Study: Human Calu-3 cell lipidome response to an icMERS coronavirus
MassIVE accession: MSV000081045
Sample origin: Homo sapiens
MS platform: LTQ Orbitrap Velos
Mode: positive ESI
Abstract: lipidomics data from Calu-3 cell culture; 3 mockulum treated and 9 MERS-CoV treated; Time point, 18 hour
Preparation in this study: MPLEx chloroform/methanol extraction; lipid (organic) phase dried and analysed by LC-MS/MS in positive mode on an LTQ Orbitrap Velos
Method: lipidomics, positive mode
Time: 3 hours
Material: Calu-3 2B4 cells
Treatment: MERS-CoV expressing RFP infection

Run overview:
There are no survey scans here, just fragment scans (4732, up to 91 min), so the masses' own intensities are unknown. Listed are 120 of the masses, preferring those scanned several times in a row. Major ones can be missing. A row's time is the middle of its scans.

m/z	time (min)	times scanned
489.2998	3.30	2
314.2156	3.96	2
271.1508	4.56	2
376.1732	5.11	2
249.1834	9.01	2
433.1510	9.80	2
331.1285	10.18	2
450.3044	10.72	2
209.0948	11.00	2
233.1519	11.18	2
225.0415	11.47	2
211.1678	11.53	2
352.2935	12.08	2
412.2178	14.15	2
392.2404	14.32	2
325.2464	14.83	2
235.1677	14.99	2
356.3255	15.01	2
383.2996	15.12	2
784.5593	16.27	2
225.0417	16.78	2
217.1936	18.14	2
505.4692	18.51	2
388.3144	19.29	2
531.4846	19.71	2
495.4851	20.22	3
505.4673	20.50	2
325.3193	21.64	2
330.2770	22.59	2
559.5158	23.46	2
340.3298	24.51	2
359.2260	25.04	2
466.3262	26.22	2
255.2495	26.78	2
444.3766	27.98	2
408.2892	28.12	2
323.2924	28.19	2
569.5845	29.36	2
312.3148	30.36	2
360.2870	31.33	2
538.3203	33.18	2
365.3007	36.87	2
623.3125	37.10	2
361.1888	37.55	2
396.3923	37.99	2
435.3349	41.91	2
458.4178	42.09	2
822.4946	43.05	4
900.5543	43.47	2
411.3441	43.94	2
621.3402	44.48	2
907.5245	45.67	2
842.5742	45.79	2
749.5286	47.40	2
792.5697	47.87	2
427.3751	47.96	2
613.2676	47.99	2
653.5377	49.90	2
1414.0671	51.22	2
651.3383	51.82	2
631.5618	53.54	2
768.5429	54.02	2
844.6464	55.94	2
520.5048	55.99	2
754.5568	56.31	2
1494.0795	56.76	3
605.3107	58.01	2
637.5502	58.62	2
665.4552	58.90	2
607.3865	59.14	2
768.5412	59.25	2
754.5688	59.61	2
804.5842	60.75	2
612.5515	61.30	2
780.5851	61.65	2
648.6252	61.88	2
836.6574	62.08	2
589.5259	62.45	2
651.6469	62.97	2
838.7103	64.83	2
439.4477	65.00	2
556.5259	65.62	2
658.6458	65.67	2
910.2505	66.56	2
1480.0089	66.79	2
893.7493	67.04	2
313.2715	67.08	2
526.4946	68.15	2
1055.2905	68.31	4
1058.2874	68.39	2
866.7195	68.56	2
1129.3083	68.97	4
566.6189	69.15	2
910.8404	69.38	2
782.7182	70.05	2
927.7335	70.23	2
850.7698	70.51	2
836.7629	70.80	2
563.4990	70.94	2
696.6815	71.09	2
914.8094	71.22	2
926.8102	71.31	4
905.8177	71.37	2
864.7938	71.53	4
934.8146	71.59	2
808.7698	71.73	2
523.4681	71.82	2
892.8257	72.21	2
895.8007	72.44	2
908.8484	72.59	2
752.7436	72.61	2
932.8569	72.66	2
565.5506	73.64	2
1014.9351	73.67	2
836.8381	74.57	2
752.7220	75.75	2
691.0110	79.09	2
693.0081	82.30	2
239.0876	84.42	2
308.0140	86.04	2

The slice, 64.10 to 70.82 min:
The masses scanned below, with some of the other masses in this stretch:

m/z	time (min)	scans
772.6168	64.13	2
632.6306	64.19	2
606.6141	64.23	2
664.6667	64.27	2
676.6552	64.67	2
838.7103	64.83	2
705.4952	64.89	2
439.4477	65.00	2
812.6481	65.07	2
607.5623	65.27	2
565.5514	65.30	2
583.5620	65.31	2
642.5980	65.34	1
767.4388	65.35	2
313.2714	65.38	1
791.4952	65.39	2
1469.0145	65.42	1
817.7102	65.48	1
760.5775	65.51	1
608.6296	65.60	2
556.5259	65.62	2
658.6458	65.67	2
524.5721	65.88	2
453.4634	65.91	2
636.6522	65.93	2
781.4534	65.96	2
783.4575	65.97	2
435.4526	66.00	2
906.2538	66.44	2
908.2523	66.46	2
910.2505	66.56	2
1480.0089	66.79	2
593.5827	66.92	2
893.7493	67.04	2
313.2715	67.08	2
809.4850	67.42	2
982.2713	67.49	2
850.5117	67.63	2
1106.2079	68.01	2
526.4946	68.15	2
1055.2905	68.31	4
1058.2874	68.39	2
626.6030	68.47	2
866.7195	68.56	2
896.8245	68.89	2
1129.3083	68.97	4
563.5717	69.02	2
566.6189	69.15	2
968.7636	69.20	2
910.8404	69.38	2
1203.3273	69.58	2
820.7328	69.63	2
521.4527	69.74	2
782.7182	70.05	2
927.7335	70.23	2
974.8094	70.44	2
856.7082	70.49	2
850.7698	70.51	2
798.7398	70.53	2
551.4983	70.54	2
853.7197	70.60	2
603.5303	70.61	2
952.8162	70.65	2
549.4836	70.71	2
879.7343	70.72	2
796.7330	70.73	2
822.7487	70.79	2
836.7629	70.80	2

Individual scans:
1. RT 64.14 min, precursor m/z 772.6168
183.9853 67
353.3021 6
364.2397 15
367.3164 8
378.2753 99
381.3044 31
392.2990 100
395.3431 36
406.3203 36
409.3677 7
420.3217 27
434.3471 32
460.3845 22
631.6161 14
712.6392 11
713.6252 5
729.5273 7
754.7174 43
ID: Ion formula probably C44H87NO7P+.

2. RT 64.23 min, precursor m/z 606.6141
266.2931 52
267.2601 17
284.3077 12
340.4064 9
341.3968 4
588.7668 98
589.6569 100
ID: The ion is C40H80NO2+. A better scan would help confirm this. Some main peaks are unassigned, so the spectrum may be mixed.

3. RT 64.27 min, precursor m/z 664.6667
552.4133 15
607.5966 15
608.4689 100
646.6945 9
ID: Reads as inorganic or metal-containing ion. A better scan would help confirm this.

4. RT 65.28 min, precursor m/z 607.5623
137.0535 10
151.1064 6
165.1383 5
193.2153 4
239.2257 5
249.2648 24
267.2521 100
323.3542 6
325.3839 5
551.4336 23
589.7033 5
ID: The ion is C39H75O4+. A better scan would help confirm this.

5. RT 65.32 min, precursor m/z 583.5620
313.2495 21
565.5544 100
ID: Ion formula probably C37H75O4+. A better scan would help confirm this.
Peak formulas, by exact mass: 565.5544 C37H73O3+ loss of H2O

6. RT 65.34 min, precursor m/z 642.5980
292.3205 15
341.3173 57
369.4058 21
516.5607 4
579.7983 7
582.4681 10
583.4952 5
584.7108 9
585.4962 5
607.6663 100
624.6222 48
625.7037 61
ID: Ion formula probably C39H80NO5+.

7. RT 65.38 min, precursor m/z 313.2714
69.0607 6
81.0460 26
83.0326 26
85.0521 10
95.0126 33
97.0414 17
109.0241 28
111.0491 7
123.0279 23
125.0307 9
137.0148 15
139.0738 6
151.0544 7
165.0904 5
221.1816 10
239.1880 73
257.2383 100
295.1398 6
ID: Ion formula probably C19H37O3+. A better scan would help confirm this. Some main peaks are unassigned, so the spectrum may be mixed.

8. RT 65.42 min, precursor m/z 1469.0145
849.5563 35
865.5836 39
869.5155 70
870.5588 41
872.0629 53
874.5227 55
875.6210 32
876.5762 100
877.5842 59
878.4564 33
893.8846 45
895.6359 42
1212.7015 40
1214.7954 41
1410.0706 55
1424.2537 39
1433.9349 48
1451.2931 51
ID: Ion formula probably C81H148NO17P2+. A better scan would help confirm this. Some main peaks are unassigned, so the spectrum may be mixed.

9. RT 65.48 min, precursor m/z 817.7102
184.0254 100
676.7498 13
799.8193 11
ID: Ion formula probably C47H98N2O6P+. This ion alone may not settle the call.

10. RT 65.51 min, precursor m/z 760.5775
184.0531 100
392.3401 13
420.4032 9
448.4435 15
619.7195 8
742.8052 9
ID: Ion formula probably C42H83NO8P+. A better scan would help confirm this.

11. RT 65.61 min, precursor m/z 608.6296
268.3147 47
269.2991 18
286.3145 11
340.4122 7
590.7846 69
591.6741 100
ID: The ion is C40H82NO2+. A better scan would help confirm this. Some main peaks are unassigned, so the spectrum may be mixed.

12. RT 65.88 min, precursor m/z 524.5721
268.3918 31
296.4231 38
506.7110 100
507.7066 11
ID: Reads as inorganic or metal-containing ion.

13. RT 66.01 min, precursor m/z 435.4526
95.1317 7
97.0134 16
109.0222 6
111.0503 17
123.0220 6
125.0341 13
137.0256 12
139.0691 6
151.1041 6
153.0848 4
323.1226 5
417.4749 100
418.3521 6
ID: The ion is C30H59O+. A better scan would help confirm this. Some main peaks are unassigned, so the spectrum may be mixed.

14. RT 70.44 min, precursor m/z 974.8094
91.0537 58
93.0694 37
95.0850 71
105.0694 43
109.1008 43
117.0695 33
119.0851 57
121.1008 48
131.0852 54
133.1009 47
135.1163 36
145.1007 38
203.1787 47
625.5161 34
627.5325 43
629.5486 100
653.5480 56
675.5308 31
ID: Level 3: TG 60:9 | C63H104O6 | [M+NH4]+.
Peak formulas, by exact mass: 675.5308 C45H71O4+ | 653.5480 C43H73O4+ | 629.5486 C41H73O4+ | 627.5325 C41H71O4+ | 625.5161 C41H69O4+ | 203.1787 C15H23+ | 145.1007 C11H13+ | 135.1163 C10H15+ | 133.1009 C10H13+ | 131.0852 C10H11+ | 121.1008 C9H13+ | 119.0851 C9H11+ | 117.0695 C9H9+ | 109.1008 C8H13+ | 105.0694 C8H9+ | 95.0850 C7H11+ | 93.0694 C7H9+ | 91.0537 C7H7+

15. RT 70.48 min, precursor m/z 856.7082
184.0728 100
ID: Level 3: PC O-42:2 | C50H98NO7P | [M+H]+.
Peak formulas, by exact mass: 184.0728 C5H15NO4P+

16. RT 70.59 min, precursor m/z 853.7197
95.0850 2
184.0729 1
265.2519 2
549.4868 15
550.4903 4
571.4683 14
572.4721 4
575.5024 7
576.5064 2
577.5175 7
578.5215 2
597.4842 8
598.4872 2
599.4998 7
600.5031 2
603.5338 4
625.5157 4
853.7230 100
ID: Ion formula probably C53H98NaO6+.
Peak formulas, by exact mass: 853.7230 C53H98NaO6+ precursor | 625.5157 C39H70NaO4+ | 603.5338 C39H71O4+ | 597.4842 C37H66NaO4+ | 577.5175 C37H69O4+ | 575.5024 C37H67O4+ | 549.4868 C35H65O4+ | 265.2519 C18H33O+ | 95.0850 C7H11+

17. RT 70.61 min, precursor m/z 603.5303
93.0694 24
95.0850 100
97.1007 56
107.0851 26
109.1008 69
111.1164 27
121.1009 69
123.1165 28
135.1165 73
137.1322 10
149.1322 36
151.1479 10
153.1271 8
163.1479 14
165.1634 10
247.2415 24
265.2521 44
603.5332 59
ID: The ion is C39H71O4+. Class: Glycerolipids.
Peak formulas, by exact mass: 603.5332 C39H71O4+ precursor | 265.2521 C18H33O+ | 247.2415 C18H31+ | 165.1634 C12H21+ | 163.1479 C12H19+ | 153.1271 C10H17O+ | 151.1479 C11H19+ | 149.1322 C11H17+ | 137.1322 C10H17+ | 135.1165 C10H15+ | 123.1165 C9H15+ | 121.1009 C9H13+ | 111.1164 C8H15+ | 109.1008 C8H13+ | 107.0851 C8H11+ | 97.1007 C7H13+ | 95.0850 C7H11+ | 93.0694 C7H9+

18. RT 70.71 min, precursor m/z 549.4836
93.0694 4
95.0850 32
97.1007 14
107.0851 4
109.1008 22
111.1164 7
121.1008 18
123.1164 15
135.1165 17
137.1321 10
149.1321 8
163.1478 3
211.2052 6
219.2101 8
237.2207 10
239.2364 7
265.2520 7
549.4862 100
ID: The ion is C35H65O4+. Class: Glycerolipids.
Peak formulas, by exact mass: 549.4862 C35H65O4+ precursor | 265.2520 C18H33O+ | 239.2364 C16H31O+ | 237.2207 C16H29O+ | 219.2101 C16H27+ | 211.2052 C14H27O+ | 163.1478 C12H19+ | 149.1321 C11H17+ | 137.1321 C10H17+ | 135.1165 C10H15+ | 123.1164 C9H15+ | 121.1008 C9H13+ | 111.1164 C8H15+ | 109.1008 C8H13+ | 107.0851 C8H11+ | 97.1007 C7H13+ | 95.0850 C7H11+ | 93.0694 C7H9+

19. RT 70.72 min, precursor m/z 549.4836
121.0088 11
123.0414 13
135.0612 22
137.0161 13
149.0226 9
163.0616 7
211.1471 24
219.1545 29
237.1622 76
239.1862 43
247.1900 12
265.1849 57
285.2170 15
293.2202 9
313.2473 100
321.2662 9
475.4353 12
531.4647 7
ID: The ion is C35H65O4+. A better scan would help confirm this.

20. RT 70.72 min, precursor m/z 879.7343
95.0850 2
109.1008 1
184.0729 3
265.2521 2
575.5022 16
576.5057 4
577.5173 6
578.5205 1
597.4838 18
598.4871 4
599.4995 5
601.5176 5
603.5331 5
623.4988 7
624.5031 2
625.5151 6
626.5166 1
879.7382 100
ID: C55H100NaO6+; most likely C55H100O6 as [M+Na]+. No structure assigned. Class: Glycerolipids.
Peak formulas, by exact mass: 879.7382 C55H100NaO6+ precursor | 623.4988 C39H68NaO4+ | 603.5331 C39H71O4+ | 601.5176 C39H69O4+ | 575.5022 C37H67O4+ | 265.2521 C18H33O+ | 109.1008 C8H13+ | 95.0850 C7H11+

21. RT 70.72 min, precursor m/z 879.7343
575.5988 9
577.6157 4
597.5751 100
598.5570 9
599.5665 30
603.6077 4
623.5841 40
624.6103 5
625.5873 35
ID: The ion is C55H100NaO6+. A better scan would help confirm this.

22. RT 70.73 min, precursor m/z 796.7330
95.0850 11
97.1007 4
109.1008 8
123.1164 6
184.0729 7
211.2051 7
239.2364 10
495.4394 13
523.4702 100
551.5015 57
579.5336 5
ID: [M+NH4]+ of TG 46:0, C49H94O6 (rule-based lipid annotation).
Peak formulas, by exact mass: 579.5336 C37H71O4+ | 551.5015 C35H67O4+ | 523.4702 C33H63O4+ | 495.4394 C31H59O4+ | 239.2364 C16H31O+ | 211.2051 C14H27O+ | 123.1164 C9H15+ | 109.1008 C8H13+ | 97.1007 C7H13+ | 95.0850 C7H11+

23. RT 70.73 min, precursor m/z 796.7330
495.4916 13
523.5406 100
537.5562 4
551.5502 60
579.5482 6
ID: The ion is C49H98NO6+. A better scan would help confirm this.

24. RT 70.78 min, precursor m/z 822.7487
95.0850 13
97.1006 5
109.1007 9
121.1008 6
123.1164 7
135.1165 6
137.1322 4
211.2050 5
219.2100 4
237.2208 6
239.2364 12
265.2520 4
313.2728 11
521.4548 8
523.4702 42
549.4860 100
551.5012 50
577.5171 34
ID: Level 3: TG 48:1 | C51H96O6 | [M+NH4]+.
Peak formulas, by exact mass: 577.5171 C37H69O4+ | 551.5012 C35H67O4+ | 549.4860 C35H65O4+ | 523.4702 C33H63O4+ | 521.4548 C33H61O4+ | 313.2728 C19H37O3+ | 265.2520 C18H33O+ | 239.2364 C16H31O+ | 237.2208 C16H29O+ | 219.2100 C16H27+ | 211.2050 C14H27O+ | 137.1322 C10H17+ | 135.1165 C10H15+ | 123.1164 C9H15+ | 121.1008 C9H13+ | 109.1007 C8H13+ | 97.1006 C7H13+ | 95.0850 C7H11+

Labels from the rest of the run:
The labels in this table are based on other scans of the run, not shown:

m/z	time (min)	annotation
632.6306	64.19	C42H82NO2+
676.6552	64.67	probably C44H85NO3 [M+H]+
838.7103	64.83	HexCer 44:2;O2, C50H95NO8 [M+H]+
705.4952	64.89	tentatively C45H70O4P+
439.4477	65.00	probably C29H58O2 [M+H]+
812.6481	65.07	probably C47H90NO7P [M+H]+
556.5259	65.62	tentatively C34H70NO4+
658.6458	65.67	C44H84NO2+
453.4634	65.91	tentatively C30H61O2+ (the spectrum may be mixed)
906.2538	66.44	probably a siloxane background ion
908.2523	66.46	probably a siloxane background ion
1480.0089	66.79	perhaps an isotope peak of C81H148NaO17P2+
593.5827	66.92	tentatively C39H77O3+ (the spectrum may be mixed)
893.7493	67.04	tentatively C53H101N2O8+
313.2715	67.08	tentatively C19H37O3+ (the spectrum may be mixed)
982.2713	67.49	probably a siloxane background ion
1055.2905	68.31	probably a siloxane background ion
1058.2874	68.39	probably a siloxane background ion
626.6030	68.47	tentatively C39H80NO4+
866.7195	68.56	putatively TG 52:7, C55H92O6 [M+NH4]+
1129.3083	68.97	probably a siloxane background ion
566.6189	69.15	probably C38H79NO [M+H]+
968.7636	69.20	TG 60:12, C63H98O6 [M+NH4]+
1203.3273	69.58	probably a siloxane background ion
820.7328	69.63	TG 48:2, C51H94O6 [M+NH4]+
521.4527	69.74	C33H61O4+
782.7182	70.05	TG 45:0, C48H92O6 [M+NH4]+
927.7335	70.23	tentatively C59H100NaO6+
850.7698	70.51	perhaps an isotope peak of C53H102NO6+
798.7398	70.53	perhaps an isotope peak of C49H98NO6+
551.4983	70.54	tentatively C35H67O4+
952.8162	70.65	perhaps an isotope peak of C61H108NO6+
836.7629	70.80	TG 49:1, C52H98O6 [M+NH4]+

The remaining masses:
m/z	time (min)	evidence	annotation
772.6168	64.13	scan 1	tentatively C44H87NO7P+
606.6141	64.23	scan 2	probably C40H80NO2+ (the spectrum may be mixed)
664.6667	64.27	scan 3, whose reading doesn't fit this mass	unassigned
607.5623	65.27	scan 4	probably C39H75O4+
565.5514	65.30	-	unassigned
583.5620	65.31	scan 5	tentatively C37H75O4+
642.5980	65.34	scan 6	tentatively C39H80NO5+
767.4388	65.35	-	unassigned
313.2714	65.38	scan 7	tentatively C19H37O3+ (the spectrum may be mixed)
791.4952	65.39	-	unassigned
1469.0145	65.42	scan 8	tentatively C81H148NO17P2+ (the spectrum may be mixed)
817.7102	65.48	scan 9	tentatively C47H98N2O6P+
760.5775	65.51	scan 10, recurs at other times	tentatively C42H83NO8P+ (perhaps background, or a peak's tail)
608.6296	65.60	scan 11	probably C40H82NO2+ (the spectrum may be mixed)
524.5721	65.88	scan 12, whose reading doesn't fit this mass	unassigned
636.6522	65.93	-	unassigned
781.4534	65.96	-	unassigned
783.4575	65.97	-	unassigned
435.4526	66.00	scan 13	probably C30H59O+ (the spectrum may be mixed)
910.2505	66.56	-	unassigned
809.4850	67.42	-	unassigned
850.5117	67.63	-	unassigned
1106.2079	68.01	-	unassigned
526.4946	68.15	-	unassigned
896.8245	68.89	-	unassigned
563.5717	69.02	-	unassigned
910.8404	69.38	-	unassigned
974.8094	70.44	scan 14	TG 60:9, C63H104O6 [M+NH4]+
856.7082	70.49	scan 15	PC O-42:2, C50H98NO7P [M+H]+
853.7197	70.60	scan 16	tentatively C53H98NaO6+
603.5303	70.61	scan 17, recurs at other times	C39H71O4+ (perhaps background, or a peak's tail)
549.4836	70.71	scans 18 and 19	C35H65O4+
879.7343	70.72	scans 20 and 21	probably C55H100O6 [M+Na]+
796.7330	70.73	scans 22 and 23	TG 46:0, C49H94O6 [M+NH4]+
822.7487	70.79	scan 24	TG 48:1, C51H96O6 [M+NH4]+